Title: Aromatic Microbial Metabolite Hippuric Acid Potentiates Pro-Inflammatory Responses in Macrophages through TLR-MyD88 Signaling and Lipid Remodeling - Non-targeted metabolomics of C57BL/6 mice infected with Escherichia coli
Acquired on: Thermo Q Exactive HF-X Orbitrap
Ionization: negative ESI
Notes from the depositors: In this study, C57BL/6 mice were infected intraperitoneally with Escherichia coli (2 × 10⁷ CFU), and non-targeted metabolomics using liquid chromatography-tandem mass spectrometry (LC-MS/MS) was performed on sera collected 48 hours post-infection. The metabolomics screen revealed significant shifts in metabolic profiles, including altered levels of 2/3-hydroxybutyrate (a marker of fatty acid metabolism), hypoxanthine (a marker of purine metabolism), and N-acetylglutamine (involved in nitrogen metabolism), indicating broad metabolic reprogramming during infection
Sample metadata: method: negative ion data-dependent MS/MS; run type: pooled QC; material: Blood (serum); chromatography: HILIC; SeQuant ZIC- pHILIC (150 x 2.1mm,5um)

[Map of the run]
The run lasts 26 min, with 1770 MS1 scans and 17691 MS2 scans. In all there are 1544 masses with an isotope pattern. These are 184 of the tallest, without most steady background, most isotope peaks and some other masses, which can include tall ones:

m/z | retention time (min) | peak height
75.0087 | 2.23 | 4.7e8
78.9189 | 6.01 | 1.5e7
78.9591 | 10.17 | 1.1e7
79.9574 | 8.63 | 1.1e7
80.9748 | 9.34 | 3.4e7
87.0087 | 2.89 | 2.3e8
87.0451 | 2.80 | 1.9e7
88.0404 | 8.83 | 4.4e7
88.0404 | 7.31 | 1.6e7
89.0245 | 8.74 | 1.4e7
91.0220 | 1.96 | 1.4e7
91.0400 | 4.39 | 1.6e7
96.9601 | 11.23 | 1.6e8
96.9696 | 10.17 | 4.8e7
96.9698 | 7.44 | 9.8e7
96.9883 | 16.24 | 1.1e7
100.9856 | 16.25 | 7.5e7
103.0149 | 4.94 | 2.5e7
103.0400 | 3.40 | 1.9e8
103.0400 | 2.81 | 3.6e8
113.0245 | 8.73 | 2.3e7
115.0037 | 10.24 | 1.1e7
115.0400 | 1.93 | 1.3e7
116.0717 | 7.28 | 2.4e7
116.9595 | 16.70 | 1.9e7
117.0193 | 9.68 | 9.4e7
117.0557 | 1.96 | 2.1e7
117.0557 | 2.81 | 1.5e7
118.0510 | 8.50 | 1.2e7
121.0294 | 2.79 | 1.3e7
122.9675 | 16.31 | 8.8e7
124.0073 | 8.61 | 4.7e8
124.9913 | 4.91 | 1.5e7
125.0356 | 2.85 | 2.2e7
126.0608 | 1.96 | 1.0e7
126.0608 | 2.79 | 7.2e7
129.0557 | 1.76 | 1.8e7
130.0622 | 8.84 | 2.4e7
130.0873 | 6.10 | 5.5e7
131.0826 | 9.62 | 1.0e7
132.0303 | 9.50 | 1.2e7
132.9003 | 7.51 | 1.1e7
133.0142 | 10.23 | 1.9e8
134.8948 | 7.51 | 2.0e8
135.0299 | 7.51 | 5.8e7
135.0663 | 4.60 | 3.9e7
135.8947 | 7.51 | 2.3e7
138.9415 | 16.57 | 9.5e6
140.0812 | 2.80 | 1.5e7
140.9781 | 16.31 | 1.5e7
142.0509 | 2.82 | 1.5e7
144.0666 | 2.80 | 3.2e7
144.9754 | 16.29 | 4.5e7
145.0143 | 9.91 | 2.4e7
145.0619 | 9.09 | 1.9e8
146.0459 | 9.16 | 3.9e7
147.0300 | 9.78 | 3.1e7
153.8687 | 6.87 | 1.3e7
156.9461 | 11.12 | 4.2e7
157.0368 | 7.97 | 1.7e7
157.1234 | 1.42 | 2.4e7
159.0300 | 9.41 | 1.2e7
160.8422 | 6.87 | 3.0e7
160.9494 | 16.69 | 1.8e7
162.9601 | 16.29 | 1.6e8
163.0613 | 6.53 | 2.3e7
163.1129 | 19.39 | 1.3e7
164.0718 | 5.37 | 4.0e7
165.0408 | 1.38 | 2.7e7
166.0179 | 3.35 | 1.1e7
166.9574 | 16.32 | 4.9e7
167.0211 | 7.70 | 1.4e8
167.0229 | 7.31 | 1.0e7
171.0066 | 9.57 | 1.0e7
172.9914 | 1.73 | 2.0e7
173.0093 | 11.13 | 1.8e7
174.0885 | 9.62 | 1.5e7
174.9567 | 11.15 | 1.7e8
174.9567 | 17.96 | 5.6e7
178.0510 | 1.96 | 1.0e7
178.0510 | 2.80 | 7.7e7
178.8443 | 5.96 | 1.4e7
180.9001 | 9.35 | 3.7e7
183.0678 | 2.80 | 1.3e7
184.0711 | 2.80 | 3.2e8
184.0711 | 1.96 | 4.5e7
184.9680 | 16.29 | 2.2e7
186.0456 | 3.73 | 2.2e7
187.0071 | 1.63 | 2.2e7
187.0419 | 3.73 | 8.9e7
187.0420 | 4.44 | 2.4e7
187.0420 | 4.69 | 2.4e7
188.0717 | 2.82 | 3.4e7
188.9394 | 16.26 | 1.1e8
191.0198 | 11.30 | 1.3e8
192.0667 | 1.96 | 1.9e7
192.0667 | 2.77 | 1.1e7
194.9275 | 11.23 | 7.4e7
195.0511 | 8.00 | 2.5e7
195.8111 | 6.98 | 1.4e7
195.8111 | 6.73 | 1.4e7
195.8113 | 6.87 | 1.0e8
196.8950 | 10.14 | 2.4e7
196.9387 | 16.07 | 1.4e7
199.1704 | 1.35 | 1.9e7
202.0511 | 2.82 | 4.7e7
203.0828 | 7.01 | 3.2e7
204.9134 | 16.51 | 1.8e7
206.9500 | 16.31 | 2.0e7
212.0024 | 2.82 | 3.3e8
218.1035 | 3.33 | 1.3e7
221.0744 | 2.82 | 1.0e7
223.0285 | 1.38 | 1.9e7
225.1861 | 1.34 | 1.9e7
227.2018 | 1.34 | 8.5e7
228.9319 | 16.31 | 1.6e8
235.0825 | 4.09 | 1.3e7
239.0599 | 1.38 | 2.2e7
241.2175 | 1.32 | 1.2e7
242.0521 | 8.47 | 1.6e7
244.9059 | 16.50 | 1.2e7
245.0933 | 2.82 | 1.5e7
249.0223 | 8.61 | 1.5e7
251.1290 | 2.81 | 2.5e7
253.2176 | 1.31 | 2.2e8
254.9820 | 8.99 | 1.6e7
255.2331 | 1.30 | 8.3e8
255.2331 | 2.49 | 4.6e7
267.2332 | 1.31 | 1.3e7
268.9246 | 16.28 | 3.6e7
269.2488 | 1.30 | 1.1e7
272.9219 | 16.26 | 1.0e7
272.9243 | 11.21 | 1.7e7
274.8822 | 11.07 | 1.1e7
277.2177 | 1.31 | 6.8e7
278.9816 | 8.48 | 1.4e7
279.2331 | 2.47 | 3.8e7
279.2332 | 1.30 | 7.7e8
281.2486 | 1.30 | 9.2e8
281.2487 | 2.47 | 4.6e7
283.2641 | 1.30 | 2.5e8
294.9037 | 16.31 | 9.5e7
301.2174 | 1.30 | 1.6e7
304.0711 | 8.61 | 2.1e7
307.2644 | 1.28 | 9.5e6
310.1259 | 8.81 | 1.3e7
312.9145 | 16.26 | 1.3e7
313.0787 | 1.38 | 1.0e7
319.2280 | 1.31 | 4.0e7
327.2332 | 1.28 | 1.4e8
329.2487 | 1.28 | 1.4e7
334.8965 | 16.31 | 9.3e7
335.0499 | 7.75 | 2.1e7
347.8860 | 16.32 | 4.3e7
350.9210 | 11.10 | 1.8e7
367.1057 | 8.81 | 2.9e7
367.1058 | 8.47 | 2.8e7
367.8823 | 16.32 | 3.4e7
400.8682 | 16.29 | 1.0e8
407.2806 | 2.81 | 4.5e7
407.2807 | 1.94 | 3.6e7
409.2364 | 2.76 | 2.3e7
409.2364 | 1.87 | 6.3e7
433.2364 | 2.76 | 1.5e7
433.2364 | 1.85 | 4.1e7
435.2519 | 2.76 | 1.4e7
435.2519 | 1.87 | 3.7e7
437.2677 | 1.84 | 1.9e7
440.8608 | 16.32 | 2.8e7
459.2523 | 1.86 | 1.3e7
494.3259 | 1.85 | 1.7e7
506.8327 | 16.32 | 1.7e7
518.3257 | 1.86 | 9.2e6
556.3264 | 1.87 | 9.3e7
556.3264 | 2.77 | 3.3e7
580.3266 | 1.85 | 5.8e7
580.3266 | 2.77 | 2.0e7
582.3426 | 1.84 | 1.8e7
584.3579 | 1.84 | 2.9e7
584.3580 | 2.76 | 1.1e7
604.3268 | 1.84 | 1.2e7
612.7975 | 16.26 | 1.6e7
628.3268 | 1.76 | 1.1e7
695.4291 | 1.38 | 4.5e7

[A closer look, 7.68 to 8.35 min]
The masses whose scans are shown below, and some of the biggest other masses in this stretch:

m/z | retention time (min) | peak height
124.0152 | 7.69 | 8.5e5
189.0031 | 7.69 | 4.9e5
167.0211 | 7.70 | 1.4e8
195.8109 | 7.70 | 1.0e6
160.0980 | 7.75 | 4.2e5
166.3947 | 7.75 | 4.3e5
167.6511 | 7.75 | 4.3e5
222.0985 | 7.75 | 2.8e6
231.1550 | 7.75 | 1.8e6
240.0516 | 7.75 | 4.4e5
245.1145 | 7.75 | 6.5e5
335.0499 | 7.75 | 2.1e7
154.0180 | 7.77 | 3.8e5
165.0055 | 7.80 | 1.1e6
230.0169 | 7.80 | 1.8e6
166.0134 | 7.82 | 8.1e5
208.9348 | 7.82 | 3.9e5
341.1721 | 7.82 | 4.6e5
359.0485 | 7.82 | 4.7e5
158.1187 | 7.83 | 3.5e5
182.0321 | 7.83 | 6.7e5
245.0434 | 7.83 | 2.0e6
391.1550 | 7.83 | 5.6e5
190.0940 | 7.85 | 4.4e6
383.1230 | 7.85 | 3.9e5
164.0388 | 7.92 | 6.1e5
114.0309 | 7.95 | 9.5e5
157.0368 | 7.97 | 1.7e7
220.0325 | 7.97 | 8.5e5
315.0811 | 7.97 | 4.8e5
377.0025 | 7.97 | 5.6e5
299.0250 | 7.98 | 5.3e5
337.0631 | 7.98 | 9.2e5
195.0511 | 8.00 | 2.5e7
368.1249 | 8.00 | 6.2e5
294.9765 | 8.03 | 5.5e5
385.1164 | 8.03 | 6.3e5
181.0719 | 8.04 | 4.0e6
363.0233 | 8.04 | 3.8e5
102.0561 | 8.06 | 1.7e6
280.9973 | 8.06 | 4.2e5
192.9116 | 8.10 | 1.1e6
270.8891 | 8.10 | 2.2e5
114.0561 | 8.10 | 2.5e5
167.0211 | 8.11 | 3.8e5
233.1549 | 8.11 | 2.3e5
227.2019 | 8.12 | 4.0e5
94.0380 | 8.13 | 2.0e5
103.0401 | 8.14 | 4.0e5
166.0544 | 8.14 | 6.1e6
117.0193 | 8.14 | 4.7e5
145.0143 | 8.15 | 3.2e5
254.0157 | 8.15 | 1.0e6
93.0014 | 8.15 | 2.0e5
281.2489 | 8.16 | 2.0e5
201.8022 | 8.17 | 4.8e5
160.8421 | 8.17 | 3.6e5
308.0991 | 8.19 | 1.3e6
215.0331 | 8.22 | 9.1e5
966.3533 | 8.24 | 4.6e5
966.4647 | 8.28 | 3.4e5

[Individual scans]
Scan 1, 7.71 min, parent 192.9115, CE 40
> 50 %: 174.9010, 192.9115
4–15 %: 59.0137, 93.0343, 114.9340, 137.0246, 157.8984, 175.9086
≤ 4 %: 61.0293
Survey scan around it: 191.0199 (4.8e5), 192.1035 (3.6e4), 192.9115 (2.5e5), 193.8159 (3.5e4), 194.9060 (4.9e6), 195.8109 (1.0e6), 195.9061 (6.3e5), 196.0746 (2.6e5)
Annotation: Reads as inorganic or metal-containing ion. Confidence 0.80.

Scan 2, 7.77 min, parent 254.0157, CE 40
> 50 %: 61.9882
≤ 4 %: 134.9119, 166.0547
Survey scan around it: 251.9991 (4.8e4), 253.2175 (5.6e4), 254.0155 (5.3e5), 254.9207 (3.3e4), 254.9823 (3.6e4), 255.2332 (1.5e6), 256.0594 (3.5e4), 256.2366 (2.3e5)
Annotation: Formula candidates: C7H12NO5S2-, score 0.37.

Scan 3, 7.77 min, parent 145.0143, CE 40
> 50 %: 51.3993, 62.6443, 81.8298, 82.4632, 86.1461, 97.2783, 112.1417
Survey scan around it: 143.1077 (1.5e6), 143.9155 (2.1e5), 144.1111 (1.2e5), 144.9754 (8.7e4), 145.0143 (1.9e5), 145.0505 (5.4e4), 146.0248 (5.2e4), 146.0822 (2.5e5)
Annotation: Composition C5H5O5-; not identified further. This ion alone may not settle the call. Some main peaks are unassigned, so the spectrum may be mixed. The spectrum may be mixed.

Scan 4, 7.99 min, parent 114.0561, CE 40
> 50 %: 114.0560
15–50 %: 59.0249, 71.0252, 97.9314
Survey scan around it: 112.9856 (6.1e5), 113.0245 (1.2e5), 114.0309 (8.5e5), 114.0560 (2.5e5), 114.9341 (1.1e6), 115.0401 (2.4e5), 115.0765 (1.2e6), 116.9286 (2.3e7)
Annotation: Best ion formula, uncertain: C5H8NO2-. The spectrum may be mixed.

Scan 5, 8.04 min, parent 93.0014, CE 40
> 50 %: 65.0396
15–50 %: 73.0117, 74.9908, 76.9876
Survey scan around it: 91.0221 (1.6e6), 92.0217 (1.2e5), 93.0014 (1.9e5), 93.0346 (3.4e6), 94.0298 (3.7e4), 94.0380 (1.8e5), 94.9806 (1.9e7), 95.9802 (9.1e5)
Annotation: Best ion formula, uncertain: C2H5O2S-. This ion alone may not settle the call. The spectrum may be mixed.

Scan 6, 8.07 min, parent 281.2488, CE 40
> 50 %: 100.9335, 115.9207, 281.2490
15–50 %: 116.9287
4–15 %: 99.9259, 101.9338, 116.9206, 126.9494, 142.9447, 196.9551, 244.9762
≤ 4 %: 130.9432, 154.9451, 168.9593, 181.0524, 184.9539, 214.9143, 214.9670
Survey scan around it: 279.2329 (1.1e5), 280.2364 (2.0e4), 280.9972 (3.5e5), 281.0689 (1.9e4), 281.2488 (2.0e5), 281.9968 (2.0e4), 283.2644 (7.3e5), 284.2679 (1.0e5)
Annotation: Best ion formula, uncertain: C18H33O2-. Some main peaks are unassigned, so the spectrum may be mixed. The spectrum may be mixed.

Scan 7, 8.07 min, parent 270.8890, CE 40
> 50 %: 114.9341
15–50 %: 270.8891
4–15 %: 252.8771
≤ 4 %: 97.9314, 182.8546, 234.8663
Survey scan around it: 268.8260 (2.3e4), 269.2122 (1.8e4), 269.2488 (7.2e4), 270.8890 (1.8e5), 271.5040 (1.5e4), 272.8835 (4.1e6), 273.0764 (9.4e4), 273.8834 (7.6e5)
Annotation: Reads as inorganic or metal-containing ion. Confidence 0.80.

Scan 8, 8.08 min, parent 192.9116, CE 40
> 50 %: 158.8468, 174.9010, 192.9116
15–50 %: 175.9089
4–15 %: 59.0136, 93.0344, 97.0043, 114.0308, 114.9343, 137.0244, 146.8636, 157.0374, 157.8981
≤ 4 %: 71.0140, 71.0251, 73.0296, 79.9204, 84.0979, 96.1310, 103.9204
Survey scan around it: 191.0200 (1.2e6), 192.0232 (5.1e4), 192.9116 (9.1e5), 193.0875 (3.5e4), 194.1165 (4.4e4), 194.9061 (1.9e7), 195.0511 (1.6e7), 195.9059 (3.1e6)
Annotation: Reads as inorganic or metal-containing ion. Confidence 0.65.

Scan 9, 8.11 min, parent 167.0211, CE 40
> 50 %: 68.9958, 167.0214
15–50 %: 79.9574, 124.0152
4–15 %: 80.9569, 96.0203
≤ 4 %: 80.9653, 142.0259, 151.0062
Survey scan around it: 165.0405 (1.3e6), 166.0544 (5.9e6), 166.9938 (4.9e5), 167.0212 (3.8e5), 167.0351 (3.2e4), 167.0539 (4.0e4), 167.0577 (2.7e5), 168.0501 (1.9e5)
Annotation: Composition C5H3N4O3-; not identified further. The spectrum may be mixed.

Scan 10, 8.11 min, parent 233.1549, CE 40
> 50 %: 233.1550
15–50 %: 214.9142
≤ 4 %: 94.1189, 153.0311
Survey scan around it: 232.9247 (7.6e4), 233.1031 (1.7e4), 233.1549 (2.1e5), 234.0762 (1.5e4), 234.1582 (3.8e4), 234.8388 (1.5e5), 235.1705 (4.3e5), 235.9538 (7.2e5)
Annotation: Best ion formula, uncertain: C15H21O2-.

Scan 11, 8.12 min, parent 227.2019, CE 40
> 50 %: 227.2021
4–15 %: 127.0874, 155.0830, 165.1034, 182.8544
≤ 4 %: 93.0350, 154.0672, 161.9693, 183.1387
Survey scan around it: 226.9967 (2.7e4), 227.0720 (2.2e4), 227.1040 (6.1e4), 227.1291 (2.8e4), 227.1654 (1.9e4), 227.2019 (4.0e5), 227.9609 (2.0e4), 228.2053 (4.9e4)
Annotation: Ion C14H27O2-, likely [M-H]- of C14H28O2; structure open.

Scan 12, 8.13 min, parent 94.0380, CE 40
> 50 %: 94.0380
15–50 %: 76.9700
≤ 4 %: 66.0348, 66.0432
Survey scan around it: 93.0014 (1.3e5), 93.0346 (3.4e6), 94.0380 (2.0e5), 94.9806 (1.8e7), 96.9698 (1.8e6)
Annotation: Best ion formula, uncertain: C6H5O-. The selected precursor is its M+1 isotope peak.

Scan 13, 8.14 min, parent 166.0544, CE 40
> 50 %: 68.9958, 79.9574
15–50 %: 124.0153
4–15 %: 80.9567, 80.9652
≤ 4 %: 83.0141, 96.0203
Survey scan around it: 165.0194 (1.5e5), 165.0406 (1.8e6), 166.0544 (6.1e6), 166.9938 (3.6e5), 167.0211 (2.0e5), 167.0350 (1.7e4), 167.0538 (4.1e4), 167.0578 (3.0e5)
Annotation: Best ion formula, uncertain: C5H12NO3S-. This scan alone may not settle the call. Some main peaks are unassigned, so the spectrum may be mixed.

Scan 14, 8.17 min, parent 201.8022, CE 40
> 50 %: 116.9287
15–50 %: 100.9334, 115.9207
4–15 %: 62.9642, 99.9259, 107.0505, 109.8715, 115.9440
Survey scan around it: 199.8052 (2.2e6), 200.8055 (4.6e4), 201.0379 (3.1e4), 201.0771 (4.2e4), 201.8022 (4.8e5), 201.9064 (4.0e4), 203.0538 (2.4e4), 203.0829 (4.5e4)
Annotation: Reads as inorganic or metal-containing ion. Confidence 0.80.

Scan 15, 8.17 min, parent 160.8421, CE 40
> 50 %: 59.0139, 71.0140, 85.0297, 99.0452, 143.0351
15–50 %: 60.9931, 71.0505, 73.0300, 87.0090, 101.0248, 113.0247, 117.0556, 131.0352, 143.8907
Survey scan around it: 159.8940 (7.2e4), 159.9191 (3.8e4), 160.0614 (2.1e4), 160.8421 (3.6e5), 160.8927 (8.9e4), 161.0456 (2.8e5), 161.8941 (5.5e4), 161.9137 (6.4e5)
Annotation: Unknown. The spectrum may be mixed.

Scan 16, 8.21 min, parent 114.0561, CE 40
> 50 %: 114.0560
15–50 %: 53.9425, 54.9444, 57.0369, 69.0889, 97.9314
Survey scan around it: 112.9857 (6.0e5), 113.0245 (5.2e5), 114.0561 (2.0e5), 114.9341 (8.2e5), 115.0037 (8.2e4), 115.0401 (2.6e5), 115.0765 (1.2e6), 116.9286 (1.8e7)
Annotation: Best ion formula, uncertain: C5H8NO2-. Some main peaks are unassigned, so the spectrum may be mixed.

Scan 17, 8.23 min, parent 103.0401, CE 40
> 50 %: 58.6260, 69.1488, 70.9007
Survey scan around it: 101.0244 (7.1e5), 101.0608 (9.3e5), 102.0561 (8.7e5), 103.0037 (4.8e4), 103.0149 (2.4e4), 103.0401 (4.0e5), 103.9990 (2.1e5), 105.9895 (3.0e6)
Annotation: Best ion formula, uncertain: C4H7O3-. This ion alone may not settle the call. Some main peaks are unassigned, so the spectrum may be mixed.

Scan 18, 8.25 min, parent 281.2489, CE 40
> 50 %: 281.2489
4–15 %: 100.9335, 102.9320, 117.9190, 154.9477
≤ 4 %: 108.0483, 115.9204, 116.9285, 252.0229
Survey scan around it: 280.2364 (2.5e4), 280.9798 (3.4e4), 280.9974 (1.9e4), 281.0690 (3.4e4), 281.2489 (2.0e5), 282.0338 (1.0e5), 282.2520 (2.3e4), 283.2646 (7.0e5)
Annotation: Best ion formula, uncertain: C18H33O2-.

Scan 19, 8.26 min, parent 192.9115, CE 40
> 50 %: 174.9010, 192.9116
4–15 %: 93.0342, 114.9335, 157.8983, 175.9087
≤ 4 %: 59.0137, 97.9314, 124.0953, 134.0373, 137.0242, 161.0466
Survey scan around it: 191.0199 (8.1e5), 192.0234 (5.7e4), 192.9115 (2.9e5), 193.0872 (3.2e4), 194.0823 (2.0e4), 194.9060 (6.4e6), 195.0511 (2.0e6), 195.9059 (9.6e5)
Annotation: Reads as inorganic or metal-containing ion. Confidence 0.80.

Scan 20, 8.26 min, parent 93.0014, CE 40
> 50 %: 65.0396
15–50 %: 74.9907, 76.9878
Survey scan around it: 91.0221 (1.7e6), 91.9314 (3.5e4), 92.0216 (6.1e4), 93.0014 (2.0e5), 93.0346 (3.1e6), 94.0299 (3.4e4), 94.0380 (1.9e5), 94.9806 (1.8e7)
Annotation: Best ion formula, uncertain: C2H5O2S-. This ion alone may not settle the call. The spectrum may be mixed.

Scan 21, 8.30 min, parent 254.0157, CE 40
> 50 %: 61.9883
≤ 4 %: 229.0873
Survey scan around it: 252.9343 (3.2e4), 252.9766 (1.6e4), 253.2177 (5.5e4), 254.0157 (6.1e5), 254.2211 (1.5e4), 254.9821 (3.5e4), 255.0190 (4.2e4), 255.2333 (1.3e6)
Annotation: Formula candidates: C7H12NO5S2-, score 0.11.

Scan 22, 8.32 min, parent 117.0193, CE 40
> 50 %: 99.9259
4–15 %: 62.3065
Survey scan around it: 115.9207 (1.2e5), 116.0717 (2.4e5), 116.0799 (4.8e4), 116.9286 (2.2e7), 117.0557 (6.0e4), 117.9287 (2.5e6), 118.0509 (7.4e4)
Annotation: Best ion formula, uncertain: C4H5O4-. This ion alone may not settle the call. The spectrum may be mixed.

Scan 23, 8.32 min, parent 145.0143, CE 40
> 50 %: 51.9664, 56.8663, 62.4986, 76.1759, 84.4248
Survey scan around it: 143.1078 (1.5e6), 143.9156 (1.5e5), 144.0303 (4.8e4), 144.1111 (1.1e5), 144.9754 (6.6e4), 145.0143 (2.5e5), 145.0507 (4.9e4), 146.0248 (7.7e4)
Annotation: Composition C5H5O5-; not identified further. This scan alone may not settle the call. Some main peaks are unassigned, so the spectrum may be mixed.

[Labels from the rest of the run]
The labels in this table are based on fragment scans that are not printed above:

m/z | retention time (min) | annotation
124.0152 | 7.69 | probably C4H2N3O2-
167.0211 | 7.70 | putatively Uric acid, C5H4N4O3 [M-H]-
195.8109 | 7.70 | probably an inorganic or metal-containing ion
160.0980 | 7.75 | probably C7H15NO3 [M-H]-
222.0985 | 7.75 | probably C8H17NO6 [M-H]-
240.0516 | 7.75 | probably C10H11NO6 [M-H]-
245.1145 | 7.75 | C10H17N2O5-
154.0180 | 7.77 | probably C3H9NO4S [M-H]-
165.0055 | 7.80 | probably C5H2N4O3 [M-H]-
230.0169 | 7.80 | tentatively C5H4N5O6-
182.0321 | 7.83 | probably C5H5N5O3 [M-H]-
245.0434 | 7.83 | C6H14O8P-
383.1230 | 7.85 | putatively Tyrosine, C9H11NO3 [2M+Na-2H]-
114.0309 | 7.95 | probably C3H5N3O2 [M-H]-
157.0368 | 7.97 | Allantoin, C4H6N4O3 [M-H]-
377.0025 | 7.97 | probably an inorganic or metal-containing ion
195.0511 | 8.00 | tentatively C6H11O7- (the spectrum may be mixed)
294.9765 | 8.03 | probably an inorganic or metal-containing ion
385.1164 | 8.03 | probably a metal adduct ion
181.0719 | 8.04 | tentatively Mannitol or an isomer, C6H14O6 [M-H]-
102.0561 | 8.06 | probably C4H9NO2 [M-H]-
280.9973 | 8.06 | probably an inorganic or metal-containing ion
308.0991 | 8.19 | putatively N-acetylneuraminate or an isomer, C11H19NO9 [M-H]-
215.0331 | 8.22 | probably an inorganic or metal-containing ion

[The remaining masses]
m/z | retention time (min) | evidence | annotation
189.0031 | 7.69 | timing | probably [M+Na-2H]- of the molecule that gives 167.0211 (putatively Uric acid)
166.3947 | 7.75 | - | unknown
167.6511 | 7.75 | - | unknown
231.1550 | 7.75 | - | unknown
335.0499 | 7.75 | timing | probably [2M-H]- of the molecule that gives 167.0211 (putatively Uric acid)
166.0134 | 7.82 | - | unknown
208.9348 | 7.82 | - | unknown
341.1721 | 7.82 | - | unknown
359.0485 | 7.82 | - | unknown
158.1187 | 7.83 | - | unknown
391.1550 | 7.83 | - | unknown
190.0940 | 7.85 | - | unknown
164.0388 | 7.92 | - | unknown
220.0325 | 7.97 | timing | probably [M+NO3]- of the molecule that gives 157.0368 (Allantoin)
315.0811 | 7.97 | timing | probably [2M-H]- of the molecule that gives 157.0368 (Allantoin)
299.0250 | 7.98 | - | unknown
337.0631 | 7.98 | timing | probably [2M+Na-2H]- of the molecule that gives 157.0368 (Allantoin)
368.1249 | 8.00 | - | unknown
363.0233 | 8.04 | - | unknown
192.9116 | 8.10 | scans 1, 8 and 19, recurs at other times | probably an inorganic or metal-containing ion (perhaps background, or a peak's tail)
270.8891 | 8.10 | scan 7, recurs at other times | probably an inorganic or metal-containing ion (perhaps background, or a peak's tail)
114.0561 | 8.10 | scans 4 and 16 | tentatively C5H8NO2- (the spectrum may be mixed)
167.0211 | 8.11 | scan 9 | probably C5H3N4O3- (the spectrum may be mixed)
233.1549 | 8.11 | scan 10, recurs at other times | tentatively C15H21O2- (perhaps background, or a peak's tail)
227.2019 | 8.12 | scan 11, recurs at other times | probably C14H28O2 [M-H]- (perhaps background, or a peak's tail)
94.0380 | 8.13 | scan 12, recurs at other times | perhaps an isotope peak of C6H5O- (perhaps background, or a peak's tail)
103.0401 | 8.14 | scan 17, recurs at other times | tentatively C4H7O3- (the spectrum may be mixed) (perhaps background, or a peak's tail)
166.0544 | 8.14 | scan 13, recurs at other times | tentatively C5H12NO3S- (the spectrum may be mixed) (perhaps background, or a peak's tail)
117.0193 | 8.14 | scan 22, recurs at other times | tentatively C4H5O4- (the spectrum may be mixed) (perhaps background, or a peak's tail)
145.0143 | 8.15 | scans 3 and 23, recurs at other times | probably C5H5O5- (the spectrum may be mixed) (perhaps background, or a peak's tail)
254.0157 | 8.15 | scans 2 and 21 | unknown
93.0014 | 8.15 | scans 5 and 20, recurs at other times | tentatively C2H5O2S- (the spectrum may be mixed) (perhaps background, or a peak's tail)
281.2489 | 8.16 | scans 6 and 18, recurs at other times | tentatively C18H33O2- (the spectrum may be mixed) (perhaps background, or a peak's tail)
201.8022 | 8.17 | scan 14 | probably an inorganic or metal-containing ion
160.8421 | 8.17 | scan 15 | unknown
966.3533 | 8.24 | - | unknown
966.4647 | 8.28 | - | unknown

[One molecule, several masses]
- At 7.70 min, 3 masses probably come from one molecule, putatively Uric acid (C5H4N4O3): 167.0211 [M-H]-, 189.0031 [M+Na-2H]- and 335.0499 [2M-H]-.
- At 7.97 min, 4 masses probably come from one molecule, Allantoin (C4H6N4O3): 157.0368 [M-H]-, 220.0325 [M+NO3]-, 315.0811 [2M-H]- and 337.0631 [2M+Na-2H]-.